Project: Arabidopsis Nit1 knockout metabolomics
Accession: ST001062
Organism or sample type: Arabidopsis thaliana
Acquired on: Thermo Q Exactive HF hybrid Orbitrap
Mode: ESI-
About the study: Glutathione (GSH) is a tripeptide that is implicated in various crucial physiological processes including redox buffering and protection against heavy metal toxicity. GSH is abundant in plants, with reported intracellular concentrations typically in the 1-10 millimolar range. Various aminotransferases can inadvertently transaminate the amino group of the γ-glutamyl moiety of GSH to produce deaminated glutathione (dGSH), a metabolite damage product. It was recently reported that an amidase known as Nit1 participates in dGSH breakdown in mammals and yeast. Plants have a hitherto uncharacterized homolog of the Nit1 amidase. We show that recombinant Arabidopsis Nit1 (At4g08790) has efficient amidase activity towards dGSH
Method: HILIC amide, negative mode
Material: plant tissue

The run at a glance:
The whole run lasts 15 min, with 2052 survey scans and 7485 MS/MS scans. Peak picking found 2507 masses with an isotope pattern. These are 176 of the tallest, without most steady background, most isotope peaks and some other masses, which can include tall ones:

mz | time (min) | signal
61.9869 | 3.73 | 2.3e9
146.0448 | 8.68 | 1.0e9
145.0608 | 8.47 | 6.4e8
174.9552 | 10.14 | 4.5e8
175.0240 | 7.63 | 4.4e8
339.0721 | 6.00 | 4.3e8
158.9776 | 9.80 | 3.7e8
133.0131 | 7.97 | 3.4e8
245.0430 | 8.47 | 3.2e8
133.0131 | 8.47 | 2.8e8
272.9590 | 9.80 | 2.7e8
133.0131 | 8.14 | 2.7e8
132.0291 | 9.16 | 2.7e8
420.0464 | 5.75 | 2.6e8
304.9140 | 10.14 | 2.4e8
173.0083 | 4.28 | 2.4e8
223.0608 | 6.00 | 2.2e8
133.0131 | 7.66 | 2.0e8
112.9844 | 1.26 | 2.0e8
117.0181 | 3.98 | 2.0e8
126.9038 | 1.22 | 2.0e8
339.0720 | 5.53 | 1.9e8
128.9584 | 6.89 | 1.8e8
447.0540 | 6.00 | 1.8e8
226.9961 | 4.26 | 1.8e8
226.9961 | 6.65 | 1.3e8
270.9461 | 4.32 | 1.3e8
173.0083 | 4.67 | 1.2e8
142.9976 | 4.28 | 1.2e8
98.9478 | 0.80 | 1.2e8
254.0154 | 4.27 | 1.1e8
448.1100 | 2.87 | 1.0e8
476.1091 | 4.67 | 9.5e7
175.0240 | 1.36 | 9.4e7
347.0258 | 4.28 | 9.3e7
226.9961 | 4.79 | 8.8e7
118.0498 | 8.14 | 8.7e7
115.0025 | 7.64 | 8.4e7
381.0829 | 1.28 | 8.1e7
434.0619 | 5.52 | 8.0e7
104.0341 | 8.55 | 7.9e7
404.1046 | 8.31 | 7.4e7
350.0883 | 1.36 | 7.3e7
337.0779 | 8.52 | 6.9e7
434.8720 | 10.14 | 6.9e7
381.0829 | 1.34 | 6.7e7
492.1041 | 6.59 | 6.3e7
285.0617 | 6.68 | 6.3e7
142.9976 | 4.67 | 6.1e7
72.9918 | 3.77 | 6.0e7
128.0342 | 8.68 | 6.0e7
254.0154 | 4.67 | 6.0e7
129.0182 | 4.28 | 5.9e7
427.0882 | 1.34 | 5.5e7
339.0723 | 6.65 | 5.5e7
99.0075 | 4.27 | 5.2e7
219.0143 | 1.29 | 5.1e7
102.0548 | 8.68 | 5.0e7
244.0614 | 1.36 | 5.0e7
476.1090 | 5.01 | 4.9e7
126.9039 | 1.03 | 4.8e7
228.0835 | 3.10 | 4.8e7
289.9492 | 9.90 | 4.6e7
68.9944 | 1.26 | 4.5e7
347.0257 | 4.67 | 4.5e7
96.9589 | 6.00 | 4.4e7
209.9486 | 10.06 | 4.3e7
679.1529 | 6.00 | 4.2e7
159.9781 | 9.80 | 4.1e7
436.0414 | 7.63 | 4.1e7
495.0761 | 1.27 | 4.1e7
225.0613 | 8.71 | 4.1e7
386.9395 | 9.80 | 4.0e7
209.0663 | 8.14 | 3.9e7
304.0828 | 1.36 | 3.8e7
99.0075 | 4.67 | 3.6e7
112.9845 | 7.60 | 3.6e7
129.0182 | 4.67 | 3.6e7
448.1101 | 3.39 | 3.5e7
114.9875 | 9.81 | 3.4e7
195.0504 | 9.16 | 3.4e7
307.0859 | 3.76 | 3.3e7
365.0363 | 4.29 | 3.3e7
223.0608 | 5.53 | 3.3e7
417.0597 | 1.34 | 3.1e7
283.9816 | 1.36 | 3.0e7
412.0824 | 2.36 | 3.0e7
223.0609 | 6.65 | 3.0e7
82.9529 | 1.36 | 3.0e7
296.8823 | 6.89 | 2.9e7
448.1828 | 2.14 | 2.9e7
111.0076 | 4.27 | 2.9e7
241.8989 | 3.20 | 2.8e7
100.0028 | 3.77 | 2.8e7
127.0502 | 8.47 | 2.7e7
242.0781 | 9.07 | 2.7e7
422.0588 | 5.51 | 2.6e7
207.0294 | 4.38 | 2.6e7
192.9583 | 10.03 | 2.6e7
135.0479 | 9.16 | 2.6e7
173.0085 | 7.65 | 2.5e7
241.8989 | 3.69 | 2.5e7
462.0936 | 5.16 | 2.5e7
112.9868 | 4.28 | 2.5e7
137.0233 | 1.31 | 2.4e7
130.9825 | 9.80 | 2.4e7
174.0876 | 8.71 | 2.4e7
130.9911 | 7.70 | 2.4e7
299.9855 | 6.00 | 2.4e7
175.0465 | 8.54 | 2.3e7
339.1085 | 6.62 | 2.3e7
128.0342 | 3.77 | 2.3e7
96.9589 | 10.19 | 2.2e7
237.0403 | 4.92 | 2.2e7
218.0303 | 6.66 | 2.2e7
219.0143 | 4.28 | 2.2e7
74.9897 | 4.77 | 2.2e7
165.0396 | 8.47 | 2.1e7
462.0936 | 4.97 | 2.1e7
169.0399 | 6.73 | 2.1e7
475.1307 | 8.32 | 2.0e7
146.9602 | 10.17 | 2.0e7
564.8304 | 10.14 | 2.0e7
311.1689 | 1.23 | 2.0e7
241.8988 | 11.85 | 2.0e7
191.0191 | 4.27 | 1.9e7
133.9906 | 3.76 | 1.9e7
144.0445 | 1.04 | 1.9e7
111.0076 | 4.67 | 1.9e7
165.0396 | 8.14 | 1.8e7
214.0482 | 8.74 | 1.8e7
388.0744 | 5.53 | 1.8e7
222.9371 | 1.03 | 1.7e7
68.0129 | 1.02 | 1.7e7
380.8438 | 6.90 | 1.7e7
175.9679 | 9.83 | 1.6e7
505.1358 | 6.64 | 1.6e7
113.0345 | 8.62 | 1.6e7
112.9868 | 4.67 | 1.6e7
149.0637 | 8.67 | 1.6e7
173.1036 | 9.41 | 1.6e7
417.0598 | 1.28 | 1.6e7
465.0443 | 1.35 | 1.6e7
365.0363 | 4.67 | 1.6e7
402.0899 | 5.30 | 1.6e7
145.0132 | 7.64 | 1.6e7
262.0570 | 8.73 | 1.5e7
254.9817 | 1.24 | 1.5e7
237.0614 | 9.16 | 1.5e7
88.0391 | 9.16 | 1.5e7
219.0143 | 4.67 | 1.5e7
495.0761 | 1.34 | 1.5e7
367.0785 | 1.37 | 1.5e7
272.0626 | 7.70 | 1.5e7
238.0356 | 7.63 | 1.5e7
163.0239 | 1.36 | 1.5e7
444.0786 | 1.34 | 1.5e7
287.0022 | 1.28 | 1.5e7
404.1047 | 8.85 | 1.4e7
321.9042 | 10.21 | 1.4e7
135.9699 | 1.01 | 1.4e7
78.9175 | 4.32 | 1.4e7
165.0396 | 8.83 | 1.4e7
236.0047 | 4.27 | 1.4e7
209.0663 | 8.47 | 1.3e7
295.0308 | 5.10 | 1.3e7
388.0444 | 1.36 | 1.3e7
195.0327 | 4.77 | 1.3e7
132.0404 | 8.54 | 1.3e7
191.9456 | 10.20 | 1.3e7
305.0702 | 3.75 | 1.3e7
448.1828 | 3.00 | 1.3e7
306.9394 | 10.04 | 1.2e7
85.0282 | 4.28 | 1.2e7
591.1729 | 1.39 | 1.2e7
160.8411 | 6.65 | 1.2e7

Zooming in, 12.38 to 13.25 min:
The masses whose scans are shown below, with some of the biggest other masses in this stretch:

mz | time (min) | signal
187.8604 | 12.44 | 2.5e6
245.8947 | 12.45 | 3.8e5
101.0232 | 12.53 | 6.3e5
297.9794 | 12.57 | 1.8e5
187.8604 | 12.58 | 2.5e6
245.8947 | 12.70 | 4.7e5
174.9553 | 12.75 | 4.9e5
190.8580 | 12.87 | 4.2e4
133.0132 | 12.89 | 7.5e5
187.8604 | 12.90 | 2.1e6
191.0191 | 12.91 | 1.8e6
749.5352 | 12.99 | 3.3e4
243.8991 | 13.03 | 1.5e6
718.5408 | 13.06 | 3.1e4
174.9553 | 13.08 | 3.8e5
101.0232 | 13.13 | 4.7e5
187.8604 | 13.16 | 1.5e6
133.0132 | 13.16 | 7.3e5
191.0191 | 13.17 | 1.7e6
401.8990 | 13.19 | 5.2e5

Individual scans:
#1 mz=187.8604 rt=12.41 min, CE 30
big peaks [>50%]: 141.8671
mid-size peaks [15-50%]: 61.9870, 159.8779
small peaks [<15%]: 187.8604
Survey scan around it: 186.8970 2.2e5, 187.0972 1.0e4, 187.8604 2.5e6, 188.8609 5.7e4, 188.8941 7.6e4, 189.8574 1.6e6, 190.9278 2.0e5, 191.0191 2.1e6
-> Reads as inorganic or metal-containing ion. Confidence 0.80.

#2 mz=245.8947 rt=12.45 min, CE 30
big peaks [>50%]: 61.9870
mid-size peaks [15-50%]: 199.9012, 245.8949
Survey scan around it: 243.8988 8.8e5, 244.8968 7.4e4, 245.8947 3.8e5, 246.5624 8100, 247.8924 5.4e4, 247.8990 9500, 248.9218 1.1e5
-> Reads as inorganic or metal-containing ion. Confidence 0.65.

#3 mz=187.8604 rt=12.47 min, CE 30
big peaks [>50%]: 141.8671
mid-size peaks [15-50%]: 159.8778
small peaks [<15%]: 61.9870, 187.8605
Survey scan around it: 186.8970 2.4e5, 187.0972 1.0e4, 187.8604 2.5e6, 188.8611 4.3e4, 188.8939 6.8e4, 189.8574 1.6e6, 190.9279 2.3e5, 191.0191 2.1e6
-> Reads as inorganic or metal-containing ion. Confidence 0.80.

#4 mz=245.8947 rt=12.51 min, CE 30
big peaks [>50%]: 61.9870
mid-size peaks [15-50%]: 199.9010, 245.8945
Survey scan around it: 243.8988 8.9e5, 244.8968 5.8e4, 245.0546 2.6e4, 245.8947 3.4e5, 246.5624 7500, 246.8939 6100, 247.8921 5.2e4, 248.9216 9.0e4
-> Reads as inorganic or metal-containing ion. A better scan would help confirm this. Confidence 0.78.

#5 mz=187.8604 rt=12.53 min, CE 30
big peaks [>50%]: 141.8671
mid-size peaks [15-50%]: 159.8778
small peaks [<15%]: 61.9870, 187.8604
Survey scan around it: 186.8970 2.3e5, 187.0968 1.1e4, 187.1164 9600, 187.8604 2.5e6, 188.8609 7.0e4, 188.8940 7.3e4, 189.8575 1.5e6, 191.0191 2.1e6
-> Reads as inorganic or metal-containing ion. Confidence 0.80.

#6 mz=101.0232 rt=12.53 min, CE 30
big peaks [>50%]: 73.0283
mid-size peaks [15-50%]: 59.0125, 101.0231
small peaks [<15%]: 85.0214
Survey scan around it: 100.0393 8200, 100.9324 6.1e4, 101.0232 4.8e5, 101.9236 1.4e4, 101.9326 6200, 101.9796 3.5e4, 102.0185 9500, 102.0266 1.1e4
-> Tentative composition C4H5O3-. Confidence 0.90.
Peak assignments: m/z 101.0231 C4H5O3- (precursor); m/z 73.0283 C3H5O2- loss of CO; m/z 59.0125 C2H3O2- loss of C2H2O

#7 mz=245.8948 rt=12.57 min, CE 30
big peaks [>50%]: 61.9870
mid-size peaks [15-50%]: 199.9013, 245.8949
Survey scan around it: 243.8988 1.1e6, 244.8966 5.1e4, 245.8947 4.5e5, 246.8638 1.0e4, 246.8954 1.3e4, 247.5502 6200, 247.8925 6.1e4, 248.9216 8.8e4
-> Reads as inorganic or metal-containing ion. A better scan would help confirm this. Confidence 0.78.

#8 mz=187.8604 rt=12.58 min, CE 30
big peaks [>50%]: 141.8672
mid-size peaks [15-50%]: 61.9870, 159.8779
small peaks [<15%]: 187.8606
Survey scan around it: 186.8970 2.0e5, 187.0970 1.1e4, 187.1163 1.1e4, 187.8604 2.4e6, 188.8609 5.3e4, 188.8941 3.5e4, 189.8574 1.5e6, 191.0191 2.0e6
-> Reads as inorganic or metal-containing ion. Confidence 0.80.

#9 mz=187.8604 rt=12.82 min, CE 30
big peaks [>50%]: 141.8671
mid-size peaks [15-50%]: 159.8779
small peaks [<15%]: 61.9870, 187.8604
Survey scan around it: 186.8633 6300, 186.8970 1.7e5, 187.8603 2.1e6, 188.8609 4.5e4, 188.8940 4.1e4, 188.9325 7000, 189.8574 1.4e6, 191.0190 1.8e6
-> Reads as inorganic or metal-containing ion. Confidence 0.80.

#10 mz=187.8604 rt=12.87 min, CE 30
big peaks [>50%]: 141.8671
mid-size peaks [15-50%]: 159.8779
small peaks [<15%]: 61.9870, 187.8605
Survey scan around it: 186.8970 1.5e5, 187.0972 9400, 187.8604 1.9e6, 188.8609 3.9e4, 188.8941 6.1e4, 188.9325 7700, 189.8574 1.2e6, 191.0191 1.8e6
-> Reads as inorganic or metal-containing ion. Confidence 0.80.

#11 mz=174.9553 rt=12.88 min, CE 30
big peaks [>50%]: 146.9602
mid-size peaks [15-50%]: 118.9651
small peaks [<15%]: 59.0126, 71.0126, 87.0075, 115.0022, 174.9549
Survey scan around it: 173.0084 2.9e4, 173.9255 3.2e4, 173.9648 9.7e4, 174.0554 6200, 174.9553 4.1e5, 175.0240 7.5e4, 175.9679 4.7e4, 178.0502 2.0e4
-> Reads as inorganic or metal-containing ion. Confidence 0.80.

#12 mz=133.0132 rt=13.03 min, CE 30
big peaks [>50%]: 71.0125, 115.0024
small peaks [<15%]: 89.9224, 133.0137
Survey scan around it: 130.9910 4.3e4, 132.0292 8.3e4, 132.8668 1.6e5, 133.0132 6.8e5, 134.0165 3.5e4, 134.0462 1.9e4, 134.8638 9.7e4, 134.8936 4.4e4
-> Composition C4H5O5-; not identified further. Confidence 0.91.
Peak assignments: m/z 133.0137 C4H5O5- (precursor); m/z 115.0024 C4H3O4- loss of H2O; m/z 71.0125 C3H3O2- loss of CH2O3

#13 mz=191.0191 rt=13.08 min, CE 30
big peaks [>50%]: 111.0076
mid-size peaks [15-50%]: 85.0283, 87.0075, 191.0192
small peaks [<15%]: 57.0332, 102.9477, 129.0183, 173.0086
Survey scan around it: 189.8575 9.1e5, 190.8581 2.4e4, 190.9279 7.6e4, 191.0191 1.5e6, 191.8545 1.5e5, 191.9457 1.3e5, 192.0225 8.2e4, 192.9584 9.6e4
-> Putatively Citric acid (C6H8O7, [M-H]-): O=C(O)CC(O)(CC(=O)O)C(=O)O.
Peak assignments: m/z 191.0192 C6H7O7- (precursor); m/z 173.0086 C6H5O6- loss of H2O; m/z 129.0183 C5H5O4- loss of CH2O3; m/z 111.0076 C5H3O3- loss of CH4O4; m/z 87.0075 C3H3O3-; m/z 85.0283 C4H5O2-; m/z 57.0332 C3H5O-

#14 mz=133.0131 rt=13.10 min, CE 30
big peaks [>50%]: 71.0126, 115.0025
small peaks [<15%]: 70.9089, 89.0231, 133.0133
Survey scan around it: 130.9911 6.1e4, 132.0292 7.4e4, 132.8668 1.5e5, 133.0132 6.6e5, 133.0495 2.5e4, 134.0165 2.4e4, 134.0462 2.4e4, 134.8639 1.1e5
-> Composition C4H5O5-; not identified further. Confidence 0.92.
Peak assignments: m/z 133.0133 C4H5O5- (precursor); m/z 115.0025 C4H3O4- loss of H2O; m/z 89.0231 C3H5O3- loss of CO2; m/z 71.0126 C3H3O2- loss of CH2O3

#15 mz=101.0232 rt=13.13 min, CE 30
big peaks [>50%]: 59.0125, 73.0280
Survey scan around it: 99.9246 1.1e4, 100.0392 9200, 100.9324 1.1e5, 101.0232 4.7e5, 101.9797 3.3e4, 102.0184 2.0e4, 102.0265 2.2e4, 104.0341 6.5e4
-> Composition C4H5O3-; not identified further. Confidence 0.91.
Peak assignments: m/z 73.0280 C3H5O2- loss of CO; m/z 59.0125 C2H3O2- loss of C2H2O

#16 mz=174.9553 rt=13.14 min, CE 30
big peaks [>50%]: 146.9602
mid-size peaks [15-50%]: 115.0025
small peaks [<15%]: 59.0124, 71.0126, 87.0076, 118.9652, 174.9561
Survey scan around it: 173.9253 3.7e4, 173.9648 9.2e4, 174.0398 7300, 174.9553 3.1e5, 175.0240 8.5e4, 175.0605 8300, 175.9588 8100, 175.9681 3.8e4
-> Probably not a sample metabolite as such: calcium adduct ion, CaC3H3O6-. Confidence 0.89.

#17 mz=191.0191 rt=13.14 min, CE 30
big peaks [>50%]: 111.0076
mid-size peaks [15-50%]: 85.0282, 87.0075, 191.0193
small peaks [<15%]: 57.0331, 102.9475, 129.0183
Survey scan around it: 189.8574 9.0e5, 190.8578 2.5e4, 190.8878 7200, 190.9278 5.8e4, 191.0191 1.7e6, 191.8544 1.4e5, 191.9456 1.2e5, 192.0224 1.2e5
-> [M-H]- of Citric acid (C6H8O7); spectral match. O=C(O)CC(O)(CC(=O)O)C(=O)O. Compound class: Carboxylic acids and derivatives.
Peak assignments: m/z 191.0193 C6H7O7- (precursor); m/z 129.0183 C5H5O4- loss of CH2O3; m/z 111.0076 C5H3O3- loss of CH4O4; m/z 87.0075 C3H3O3-; m/z 85.0282 C4H5O2-; m/z 57.0331 C3H5O-

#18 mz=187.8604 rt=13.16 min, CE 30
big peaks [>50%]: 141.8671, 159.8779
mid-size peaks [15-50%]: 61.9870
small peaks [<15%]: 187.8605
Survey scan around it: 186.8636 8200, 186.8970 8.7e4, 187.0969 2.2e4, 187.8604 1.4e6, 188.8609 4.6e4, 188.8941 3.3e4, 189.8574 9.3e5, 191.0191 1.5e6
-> Reads as inorganic or metal-containing ion. Confidence 0.80.

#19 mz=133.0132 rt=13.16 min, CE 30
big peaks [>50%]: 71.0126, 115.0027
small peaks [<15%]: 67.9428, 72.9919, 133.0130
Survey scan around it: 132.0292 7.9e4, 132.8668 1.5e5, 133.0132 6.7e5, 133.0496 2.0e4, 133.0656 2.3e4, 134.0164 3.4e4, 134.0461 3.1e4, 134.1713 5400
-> Composition C4H5O5-; not identified further. Confidence 0.92.
Peak assignments: m/z 133.0130 C4H5O5- (precursor); m/z 115.0027 C4H3O4- loss of H2O; m/z 72.9919 C2HO3- loss of C2H4O2; m/z 71.0126 C3H3O2- loss of CH2O3

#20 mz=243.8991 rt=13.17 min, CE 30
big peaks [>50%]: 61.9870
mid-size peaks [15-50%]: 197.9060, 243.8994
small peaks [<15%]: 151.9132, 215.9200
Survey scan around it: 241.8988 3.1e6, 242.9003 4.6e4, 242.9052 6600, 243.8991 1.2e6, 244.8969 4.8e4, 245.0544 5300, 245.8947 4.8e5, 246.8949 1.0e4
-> Reads as inorganic or metal-containing ion. A better scan would help confirm this. Confidence 0.78.

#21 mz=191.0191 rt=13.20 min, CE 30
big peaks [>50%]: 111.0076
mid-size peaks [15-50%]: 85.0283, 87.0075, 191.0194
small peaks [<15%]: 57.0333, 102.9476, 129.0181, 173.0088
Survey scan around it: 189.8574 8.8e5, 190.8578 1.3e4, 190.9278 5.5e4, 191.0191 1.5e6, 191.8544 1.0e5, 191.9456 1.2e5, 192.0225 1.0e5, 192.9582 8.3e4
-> [M-H]-, C6H8O7, O=C(O)CC(O)(CC(=O)O)C(=O)O, Citric acid [level 2]. Compound class: Carboxylic acids and derivatives.
Peak assignments: m/z 191.0194 C6H7O7- (precursor); m/z 129.0181 C5H5O4- loss of CH2O3; m/z 111.0076 C5H3O3- loss of CH4O4; m/z 87.0075 C3H3O3-; m/z 85.0283 C4H5O2-; m/z 57.0333 C3H5O-

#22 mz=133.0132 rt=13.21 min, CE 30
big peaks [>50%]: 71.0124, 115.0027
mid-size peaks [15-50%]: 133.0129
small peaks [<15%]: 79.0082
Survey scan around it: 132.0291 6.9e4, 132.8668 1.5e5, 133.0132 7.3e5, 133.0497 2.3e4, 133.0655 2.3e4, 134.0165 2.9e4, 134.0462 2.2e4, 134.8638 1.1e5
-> Composition C4H5O5-; not identified further. Confidence 0.92.
Peak assignments: m/z 133.0129 C4H5O5- (precursor); m/z 115.0027 C4H3O4- loss of H2O; m/z 71.0124 C3H3O2- loss of CH2O3

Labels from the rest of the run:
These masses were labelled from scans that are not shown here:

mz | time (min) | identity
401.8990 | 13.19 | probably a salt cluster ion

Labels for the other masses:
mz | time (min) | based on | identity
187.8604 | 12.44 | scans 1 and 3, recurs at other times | probably an inorganic or metal-containing ion (perhaps background, or a peak's tail)
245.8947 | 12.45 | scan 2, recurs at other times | probably an inorganic or metal-containing ion (perhaps background, or a peak's tail)
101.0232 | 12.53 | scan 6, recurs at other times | tentatively C4H5O3- (perhaps background, or a peak's tail)
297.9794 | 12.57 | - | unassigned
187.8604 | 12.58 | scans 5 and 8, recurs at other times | probably an inorganic or metal-containing ion (perhaps background, or a peak's tail)
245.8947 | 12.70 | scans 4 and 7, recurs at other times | probably an inorganic or metal-containing ion (perhaps background, or a peak's tail)
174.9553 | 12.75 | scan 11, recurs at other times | probably an inorganic or metal-containing ion (perhaps background, or a peak's tail)
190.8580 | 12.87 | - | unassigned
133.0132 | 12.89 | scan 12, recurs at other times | C4H5O5- (perhaps background, or a peak's tail)
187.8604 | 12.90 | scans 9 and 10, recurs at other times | probably an inorganic or metal-containing ion (perhaps background, or a peak's tail)
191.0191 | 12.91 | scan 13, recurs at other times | putatively Citric acid, C6H8O7 [M-H]- (perhaps background, or a peak's tail)
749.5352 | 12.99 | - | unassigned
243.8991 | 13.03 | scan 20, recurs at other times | probably an inorganic or metal-containing ion (perhaps background, or a peak's tail)
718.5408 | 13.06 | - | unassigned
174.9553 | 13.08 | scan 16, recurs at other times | probably a calcium adduct ion (perhaps background, or a peak's tail)
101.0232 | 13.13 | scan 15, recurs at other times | C4H5O3- (perhaps background, or a peak's tail)
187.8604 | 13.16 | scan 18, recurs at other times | probably an inorganic or metal-containing ion (perhaps background, or a peak's tail)
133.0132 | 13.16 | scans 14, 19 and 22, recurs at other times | C4H5O5- (perhaps background, or a peak's tail)
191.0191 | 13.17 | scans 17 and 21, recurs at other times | putatively Citric acid, C6H8O7 [M-H]- (perhaps background, or a peak's tail)